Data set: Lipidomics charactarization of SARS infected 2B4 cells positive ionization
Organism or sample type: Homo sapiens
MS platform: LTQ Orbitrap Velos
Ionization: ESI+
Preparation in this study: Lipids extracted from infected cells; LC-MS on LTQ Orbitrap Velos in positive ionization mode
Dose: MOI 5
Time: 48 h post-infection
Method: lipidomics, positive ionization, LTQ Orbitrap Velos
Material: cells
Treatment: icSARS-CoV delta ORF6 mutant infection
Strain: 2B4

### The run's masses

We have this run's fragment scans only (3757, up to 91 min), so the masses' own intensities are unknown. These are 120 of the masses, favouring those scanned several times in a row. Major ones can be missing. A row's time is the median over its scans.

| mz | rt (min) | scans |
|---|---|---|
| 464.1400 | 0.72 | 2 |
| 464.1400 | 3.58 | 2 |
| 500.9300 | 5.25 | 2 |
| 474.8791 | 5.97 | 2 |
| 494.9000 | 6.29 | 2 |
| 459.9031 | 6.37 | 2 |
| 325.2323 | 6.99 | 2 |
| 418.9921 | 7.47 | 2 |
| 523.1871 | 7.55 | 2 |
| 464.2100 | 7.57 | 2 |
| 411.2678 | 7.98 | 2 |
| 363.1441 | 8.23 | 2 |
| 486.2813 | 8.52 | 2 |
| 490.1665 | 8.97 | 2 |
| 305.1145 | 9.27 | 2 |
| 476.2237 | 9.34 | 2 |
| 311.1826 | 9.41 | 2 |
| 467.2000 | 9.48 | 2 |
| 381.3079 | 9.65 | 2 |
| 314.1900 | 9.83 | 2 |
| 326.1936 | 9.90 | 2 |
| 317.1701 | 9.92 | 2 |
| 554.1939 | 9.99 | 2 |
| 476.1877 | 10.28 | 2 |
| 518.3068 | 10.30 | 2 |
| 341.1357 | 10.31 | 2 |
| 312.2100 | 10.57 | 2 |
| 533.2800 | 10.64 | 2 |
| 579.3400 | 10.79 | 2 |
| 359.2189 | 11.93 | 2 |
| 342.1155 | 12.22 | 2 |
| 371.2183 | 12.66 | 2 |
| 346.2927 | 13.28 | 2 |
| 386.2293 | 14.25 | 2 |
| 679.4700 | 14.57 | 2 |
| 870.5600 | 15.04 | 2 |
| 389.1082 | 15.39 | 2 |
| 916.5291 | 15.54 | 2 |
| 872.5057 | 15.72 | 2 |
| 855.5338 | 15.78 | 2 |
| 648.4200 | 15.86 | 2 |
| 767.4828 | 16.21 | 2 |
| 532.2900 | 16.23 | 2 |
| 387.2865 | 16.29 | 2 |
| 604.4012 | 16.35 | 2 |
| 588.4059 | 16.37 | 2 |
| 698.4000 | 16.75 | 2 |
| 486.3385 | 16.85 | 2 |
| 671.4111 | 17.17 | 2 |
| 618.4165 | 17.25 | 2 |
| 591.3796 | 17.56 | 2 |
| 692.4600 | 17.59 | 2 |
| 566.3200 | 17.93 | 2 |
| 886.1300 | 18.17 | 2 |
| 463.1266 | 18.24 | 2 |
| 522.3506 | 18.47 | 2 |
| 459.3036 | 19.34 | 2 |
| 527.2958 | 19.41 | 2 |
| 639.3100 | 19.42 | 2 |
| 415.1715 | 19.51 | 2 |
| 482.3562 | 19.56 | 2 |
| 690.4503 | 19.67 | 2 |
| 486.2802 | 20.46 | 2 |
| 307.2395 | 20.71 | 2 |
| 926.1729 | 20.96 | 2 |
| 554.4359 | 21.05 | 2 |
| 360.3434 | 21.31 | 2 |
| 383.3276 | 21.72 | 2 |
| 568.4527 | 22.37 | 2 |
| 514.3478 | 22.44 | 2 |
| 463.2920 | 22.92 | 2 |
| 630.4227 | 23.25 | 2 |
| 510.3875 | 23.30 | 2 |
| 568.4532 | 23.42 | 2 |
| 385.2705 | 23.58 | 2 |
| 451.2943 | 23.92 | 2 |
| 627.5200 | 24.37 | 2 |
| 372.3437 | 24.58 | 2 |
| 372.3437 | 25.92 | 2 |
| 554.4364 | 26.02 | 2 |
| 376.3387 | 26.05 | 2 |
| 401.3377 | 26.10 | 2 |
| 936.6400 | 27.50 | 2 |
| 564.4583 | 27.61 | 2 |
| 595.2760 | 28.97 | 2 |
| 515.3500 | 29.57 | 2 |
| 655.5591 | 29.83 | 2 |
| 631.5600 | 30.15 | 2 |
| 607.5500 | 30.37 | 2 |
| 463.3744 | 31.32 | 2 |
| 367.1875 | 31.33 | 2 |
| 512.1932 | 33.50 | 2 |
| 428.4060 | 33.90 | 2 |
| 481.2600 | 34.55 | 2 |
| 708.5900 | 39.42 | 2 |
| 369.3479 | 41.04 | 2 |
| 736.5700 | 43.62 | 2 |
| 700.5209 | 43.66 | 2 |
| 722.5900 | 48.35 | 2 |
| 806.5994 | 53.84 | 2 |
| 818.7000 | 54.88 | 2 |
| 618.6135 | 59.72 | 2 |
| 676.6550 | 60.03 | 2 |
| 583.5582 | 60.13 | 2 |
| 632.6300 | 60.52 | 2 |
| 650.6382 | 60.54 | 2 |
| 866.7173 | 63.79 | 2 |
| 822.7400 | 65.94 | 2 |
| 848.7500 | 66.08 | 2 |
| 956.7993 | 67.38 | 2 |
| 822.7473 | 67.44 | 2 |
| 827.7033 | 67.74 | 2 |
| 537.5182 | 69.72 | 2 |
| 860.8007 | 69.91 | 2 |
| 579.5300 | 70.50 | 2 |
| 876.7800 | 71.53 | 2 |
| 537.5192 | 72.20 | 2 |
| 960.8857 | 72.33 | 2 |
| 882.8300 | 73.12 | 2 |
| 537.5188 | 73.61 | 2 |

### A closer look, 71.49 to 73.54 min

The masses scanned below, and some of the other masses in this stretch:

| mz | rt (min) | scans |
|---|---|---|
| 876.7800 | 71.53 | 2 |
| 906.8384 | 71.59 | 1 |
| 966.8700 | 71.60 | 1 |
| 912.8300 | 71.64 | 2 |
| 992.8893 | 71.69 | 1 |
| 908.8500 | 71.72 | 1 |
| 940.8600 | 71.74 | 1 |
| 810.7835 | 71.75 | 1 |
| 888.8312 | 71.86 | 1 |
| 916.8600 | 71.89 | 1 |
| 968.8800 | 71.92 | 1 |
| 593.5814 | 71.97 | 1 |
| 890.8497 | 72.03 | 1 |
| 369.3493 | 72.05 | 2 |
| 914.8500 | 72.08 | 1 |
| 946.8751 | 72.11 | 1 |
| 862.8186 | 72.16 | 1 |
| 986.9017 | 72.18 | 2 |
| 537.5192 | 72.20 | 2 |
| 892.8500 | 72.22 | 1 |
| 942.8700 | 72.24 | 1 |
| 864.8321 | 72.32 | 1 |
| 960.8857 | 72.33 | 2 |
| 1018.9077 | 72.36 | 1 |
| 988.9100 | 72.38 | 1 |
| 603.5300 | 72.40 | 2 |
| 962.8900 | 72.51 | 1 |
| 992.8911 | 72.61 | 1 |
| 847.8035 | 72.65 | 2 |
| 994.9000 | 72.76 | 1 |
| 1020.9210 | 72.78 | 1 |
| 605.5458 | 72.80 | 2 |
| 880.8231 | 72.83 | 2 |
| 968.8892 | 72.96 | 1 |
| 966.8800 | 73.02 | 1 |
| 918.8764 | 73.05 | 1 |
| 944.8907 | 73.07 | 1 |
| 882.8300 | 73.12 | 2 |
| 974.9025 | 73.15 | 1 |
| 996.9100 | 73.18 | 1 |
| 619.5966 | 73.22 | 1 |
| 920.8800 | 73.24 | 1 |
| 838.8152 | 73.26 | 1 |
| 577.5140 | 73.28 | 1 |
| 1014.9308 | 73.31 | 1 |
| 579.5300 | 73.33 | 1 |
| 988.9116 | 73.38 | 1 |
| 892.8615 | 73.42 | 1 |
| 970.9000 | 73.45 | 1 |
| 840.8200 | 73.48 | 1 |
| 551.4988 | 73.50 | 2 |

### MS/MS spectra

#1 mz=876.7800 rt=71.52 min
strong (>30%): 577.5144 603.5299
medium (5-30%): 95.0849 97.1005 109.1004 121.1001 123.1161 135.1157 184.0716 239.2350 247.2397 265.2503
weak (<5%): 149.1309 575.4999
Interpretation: Low-mass fragments fit 135.1157 C10H15+, 123.1161 C9H15+, 121.1001 C9H13+, 109.1004 C8H13+, 97.1005 C7H13+, 95.0849 C7H11+. No formula scored well. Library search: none.

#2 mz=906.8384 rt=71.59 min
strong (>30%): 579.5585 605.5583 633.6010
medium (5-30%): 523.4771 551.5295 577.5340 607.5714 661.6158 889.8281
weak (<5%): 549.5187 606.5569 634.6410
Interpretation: Ion formula probably C57H112NO6+.

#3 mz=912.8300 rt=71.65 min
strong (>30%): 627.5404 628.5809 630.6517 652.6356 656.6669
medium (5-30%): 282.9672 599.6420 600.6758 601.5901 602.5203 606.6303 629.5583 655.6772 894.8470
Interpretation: Ion formula probably C59H110NO5+. Estimated probability 0.55.
Peaks: 599.6420 C43H83+; 602.5203 C39H70O4+•; 628.5809 C38H78NO5+; 630.6517 C43H84NO+; 652.6356 C45H82NO+; 656.6669 C45H86NO+

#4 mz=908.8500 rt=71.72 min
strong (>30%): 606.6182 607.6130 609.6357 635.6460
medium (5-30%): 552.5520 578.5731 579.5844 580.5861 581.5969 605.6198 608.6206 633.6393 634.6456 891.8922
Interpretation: Ion formula probably C57H112NO6+. What was isolated is the M+2 isotope of that ion.

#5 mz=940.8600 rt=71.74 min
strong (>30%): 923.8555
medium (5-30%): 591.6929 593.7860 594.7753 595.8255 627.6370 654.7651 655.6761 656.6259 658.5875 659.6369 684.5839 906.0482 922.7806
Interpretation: Ion formula probably C61H114NO5+. Estimated probability 0.58.
Peaks: 627.6370 C44H83O+; 684.5839 C44H78NO4+; 923.8555 C61H113NO4+•
Possible structures for C61H113NO5 [M+H]+ (probability): CCCCCC=CCC=CCCCCCCCCCC(=O)OCCCCCCCCCCCCCCC=CCCCCCCCCCCC(=O)NC(CO)C(O)C=CCCCCCCCCC 0.05; CCCCCC=CCC=CCCCCCCCCCC(=O)OCCCCCCCCCCCC=CCCCCCCCC(=O)NC(CO)C(O)C=CCCCCCCCCCCCCCCC 0.04; CCCCCC=CCC=CCCCCCCCCCC(=O)OCCCCCC=CCCCCCCCC(=O)NC(CO)C(O)C=CCCCCCCCCCCCCCCCCCCCCC 0.04; CCCCCC=CCC=CCCCCCCCCCC(=O)OCCCCCCCCC=CCCCCCCCCCC(=O)NC(CO)C(O)C=CCCCCCCCCCCCCCCCC 0.04; CCCCCC=CCC=CCCCCCCCCCC(=O)OCCCCCCCCCC=CCCCCCCCC(=O)NC(CO)C(O)C=CCCCCCCCCCCCCCCCCC 0.04; not listed 0.79

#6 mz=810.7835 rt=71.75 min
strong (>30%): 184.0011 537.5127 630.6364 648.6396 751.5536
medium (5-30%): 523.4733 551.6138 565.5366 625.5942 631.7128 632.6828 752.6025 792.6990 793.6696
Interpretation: Ion formula probably C51H104NO5+.

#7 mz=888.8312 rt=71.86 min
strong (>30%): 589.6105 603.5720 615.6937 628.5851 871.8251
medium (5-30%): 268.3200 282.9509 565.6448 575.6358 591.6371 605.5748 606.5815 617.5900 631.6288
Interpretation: Ion formula probably C57H110NO5+.

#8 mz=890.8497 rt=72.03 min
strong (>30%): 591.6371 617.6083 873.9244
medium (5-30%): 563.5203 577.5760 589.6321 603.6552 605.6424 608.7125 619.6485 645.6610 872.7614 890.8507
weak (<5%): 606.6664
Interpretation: Ion formula probably C57H112NO5+. A better scan would help confirm this. Estimated probability 0.74.
Peaks: 591.6371 C41H83O+; 890.8507 precursor

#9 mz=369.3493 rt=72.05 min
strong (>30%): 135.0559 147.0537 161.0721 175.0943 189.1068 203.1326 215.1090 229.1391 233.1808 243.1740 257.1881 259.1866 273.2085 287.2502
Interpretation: Ion formula C27H45+; adduct and structure open. A better scan would help confirm this. Much of the strong signal is not assigned to this ion.

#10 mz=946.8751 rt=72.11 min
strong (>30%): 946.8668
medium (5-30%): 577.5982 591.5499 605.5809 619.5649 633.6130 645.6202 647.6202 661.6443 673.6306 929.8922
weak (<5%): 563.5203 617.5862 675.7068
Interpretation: Ion formula C60H116NO6+; adduct and structure open. A better scan would help confirm this.

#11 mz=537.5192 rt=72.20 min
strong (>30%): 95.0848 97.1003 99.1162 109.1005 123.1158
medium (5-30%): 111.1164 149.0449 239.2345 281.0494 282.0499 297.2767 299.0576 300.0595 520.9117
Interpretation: Low-mass fragments fit 123.1158 C9H15+, 111.1164 C8H15+, 109.1005 C8H13+, 99.1162 C7H15+, 97.1003 C7H13+, 95.0848 C7H11+. No formula scored well. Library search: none.

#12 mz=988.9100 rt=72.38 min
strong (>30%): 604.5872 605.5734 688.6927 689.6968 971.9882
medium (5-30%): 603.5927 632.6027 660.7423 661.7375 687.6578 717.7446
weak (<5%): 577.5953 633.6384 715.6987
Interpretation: Ion formula probably C63H120NO6+. What was isolated is the M+2 isotope of that ion. Estimated probability 0.87.

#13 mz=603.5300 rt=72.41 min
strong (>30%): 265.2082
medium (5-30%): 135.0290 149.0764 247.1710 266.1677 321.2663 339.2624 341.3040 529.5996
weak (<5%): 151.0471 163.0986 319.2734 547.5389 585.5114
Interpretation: Ion formula probably C39H71O4+. A better scan would help confirm this.

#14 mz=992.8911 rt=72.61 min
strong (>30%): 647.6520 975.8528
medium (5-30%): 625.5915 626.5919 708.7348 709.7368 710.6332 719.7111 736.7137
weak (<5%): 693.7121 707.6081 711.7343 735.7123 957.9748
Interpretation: Ion formula probably C65H118NO5+. This ion alone may not settle the call. Estimated probability 0.68.
Peaks: 708.7348 C50H94N+; 709.7368 C47H97O3+; 736.7137 C47H94NO4+

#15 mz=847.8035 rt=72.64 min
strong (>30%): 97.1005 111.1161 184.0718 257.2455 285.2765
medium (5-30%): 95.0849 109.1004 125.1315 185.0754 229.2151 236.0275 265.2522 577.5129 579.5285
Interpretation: Low-mass fragments fit 125.1315 C9H17+, 111.1161 C8H15+, 109.1004 C8H13+, 97.1005 C7H13+, 95.0849 C7H11+. No formula scored well. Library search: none.

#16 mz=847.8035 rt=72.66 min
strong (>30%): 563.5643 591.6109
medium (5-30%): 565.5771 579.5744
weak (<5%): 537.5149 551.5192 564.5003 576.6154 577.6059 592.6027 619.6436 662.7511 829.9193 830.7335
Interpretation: Ion formula probably C55H107O5+. A better scan would help confirm this.

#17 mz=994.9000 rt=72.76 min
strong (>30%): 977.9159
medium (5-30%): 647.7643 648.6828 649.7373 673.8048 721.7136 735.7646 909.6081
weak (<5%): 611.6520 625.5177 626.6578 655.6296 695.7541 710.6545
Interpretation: Ion formula probably C65H118NO5+. What was isolated is the M+2 isotope of that ion.

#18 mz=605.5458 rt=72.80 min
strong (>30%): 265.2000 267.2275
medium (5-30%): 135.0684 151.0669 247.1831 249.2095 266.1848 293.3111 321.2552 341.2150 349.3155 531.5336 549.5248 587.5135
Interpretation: Ion formula C39H73O4+; adduct and structure open. A better scan would help confirm this.

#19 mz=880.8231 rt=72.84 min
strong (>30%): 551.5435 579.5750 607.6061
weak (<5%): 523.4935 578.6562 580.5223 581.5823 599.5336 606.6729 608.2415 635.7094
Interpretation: Ion formula probably C55H110NO6+.

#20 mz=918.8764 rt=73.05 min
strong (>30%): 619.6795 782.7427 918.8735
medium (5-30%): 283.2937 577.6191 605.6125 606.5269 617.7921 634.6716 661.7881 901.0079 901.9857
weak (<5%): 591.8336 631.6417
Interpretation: Ion formula probably C59H116NO5+. A better scan would help confirm this.

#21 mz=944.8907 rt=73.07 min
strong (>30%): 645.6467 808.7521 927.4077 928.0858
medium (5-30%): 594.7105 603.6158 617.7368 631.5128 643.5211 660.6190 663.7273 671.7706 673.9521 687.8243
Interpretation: Ion formula probably C61H118NO5+. A better scan would help confirm this.

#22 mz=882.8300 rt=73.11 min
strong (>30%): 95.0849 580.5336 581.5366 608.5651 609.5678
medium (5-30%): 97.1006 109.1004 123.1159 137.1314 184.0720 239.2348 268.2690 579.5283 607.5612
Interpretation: Ion formula probably C55H110NO6+. What was isolated is the M+2 isotope of that ion.

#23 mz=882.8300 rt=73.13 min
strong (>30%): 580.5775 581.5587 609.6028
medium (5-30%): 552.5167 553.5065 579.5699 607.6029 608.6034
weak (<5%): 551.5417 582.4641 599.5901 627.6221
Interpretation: Ion formula probably C55H110NO6+. What was isolated is the M+2 isotope of that ion.

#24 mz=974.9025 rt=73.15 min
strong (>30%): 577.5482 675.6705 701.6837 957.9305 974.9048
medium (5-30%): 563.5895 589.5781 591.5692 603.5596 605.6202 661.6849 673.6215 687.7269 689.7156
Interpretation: Ion formula probably C62H120NO6+.

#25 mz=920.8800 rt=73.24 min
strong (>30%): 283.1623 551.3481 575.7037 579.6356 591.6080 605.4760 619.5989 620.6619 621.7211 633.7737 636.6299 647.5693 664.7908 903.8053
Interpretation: Ion formula probably C59H116NO5+. What was isolated is the M+2 isotope of that ion.

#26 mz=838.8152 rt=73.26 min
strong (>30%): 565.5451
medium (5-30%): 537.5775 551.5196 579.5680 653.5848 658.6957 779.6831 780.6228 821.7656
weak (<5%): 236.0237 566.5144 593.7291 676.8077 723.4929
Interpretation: Ion formula C53H108NO5+; adduct and structure open. A better scan would help confirm this.

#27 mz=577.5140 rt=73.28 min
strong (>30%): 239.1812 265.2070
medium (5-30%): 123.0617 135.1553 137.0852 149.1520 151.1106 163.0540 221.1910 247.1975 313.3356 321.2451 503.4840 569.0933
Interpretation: Ion formula C37H69O4+; adduct and structure open. A better scan would help confirm this.

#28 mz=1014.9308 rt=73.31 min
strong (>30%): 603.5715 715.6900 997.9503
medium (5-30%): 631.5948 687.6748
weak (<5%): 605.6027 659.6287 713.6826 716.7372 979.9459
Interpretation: Ion formula probably C65H124NO6+.
Peaks: 631.5948 C42H79O3+; 715.6900 C48H91O3+

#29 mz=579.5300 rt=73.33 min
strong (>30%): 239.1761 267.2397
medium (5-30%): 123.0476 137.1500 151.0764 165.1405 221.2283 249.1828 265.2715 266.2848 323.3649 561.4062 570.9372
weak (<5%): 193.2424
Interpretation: Ion formula C37H71O4+; adduct and structure open. A better scan would help confirm this.

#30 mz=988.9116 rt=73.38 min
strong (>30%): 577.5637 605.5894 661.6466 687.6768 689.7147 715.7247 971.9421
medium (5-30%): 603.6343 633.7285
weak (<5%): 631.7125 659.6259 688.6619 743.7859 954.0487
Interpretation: Ion formula probably C63H120NO6+. What was isolated is the M+2 isotope of that ion.

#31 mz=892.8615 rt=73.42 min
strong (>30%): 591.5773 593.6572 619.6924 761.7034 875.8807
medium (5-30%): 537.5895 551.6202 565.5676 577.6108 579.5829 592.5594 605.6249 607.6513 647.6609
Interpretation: Ion formula probably C57H114NO5+.

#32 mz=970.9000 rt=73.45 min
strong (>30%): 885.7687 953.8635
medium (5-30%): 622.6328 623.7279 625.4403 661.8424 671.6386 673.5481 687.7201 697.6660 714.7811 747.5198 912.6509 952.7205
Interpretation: Ion formula probably C63H118NO5+. What was isolated is the M+2 isotope of that ion.

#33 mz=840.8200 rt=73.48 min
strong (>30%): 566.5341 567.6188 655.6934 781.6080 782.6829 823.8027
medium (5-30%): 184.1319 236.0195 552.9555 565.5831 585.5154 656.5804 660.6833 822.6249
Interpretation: Ion formula probably C53H108NO5+. What was isolated is the M+2 isotope of that ion.

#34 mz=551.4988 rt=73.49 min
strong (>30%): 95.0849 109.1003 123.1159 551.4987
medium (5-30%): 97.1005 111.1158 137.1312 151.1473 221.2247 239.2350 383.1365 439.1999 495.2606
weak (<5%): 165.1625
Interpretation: Ion formula C35H67O4+; adduct and structure open. Estimated probability 1.00. Likely class: Glycerolipids.
Peaks: 95.0849 C7H11+; 97.1005 C7H13+; 109.1003 C8H13+; 111.1158 C8H15+; 123.1159 C9H15+; 137.1312 C10H17+; 151.1473 C11H19+; 165.1625 C12H21+; 221.2247 C16H29+; 239.2350 C16H31O+; 551.4987 precursor

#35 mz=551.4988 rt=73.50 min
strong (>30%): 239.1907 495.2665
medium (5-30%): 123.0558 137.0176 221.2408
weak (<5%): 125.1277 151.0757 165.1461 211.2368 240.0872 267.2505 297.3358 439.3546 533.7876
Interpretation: Ion formula C35H67O4+; adduct and structure open. A better scan would help confirm this.

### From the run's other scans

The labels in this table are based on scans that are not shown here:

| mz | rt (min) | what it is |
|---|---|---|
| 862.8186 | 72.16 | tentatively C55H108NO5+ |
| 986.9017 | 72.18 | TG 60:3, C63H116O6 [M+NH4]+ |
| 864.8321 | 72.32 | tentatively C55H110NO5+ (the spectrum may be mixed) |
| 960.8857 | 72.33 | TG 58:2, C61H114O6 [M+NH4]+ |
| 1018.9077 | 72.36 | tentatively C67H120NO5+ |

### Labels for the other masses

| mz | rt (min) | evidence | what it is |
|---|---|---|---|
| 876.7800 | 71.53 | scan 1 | unlabelled |
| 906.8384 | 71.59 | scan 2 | tentatively C57H112NO6+ |
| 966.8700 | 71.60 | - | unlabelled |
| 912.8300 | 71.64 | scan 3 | tentatively C59H110NO5+ |
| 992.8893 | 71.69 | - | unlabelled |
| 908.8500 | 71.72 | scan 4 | perhaps an isotope peak of C57H112NO6+ |
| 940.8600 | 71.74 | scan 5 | tentatively C61H114NO5+ |
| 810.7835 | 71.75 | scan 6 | tentatively C51H104NO5+ |
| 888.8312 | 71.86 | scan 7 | tentatively C57H110NO5+ |
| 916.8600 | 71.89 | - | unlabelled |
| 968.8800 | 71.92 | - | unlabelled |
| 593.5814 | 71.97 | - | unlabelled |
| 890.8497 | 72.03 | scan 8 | tentatively C57H112NO5+ |
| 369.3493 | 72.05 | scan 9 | probably C27H45+ (the spectrum may be mixed) |
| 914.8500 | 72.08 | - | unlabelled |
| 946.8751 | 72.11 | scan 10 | probably C60H116NO6+ |
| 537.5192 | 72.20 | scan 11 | unlabelled |
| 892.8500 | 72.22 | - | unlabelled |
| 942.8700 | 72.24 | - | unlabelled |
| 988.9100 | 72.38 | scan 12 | perhaps an isotope peak of C63H120NO6+ |
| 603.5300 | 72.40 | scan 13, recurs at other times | tentatively C39H71O4+ (perhaps background, or a peak's tail) |
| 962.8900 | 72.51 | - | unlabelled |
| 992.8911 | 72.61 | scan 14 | tentatively C65H118NO5+ |
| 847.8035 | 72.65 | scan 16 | tentatively C55H107O5+ |
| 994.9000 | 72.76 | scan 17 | perhaps an isotope peak of C65H118NO5+ |
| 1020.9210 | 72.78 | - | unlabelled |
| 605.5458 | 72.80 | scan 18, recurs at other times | probably C39H73O4+ (perhaps background, or a peak's tail) |
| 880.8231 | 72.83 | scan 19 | tentatively C55H110NO6+ |
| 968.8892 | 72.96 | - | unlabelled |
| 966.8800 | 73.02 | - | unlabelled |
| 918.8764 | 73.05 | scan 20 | tentatively C59H116NO5+ |
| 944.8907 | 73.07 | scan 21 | tentatively C61H118NO5+ |
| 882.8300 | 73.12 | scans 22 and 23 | perhaps an isotope peak of C55H110NO6+ |
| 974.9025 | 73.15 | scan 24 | tentatively C62H120NO6+ |
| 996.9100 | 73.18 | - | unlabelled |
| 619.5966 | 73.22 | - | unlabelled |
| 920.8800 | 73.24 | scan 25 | perhaps an isotope peak of C59H116NO5+ |
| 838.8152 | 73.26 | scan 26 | probably C53H108NO5+ |
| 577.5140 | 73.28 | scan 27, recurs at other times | probably C37H69O4+ (perhaps background, or a peak's tail) |
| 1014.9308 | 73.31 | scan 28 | tentatively C65H124NO6+ |
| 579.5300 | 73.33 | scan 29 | probably C37H71O4+ |
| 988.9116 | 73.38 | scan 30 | perhaps an isotope peak of C63H120NO6+ |
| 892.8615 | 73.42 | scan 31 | tentatively C57H114NO5+ |
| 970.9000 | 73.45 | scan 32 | perhaps an isotope peak of C63H118NO5+ |
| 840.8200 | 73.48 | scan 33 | perhaps an isotope peak of C53H108NO5+ |
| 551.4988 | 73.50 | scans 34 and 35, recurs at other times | C35H67O4+ (perhaps background, or a peak's tail) |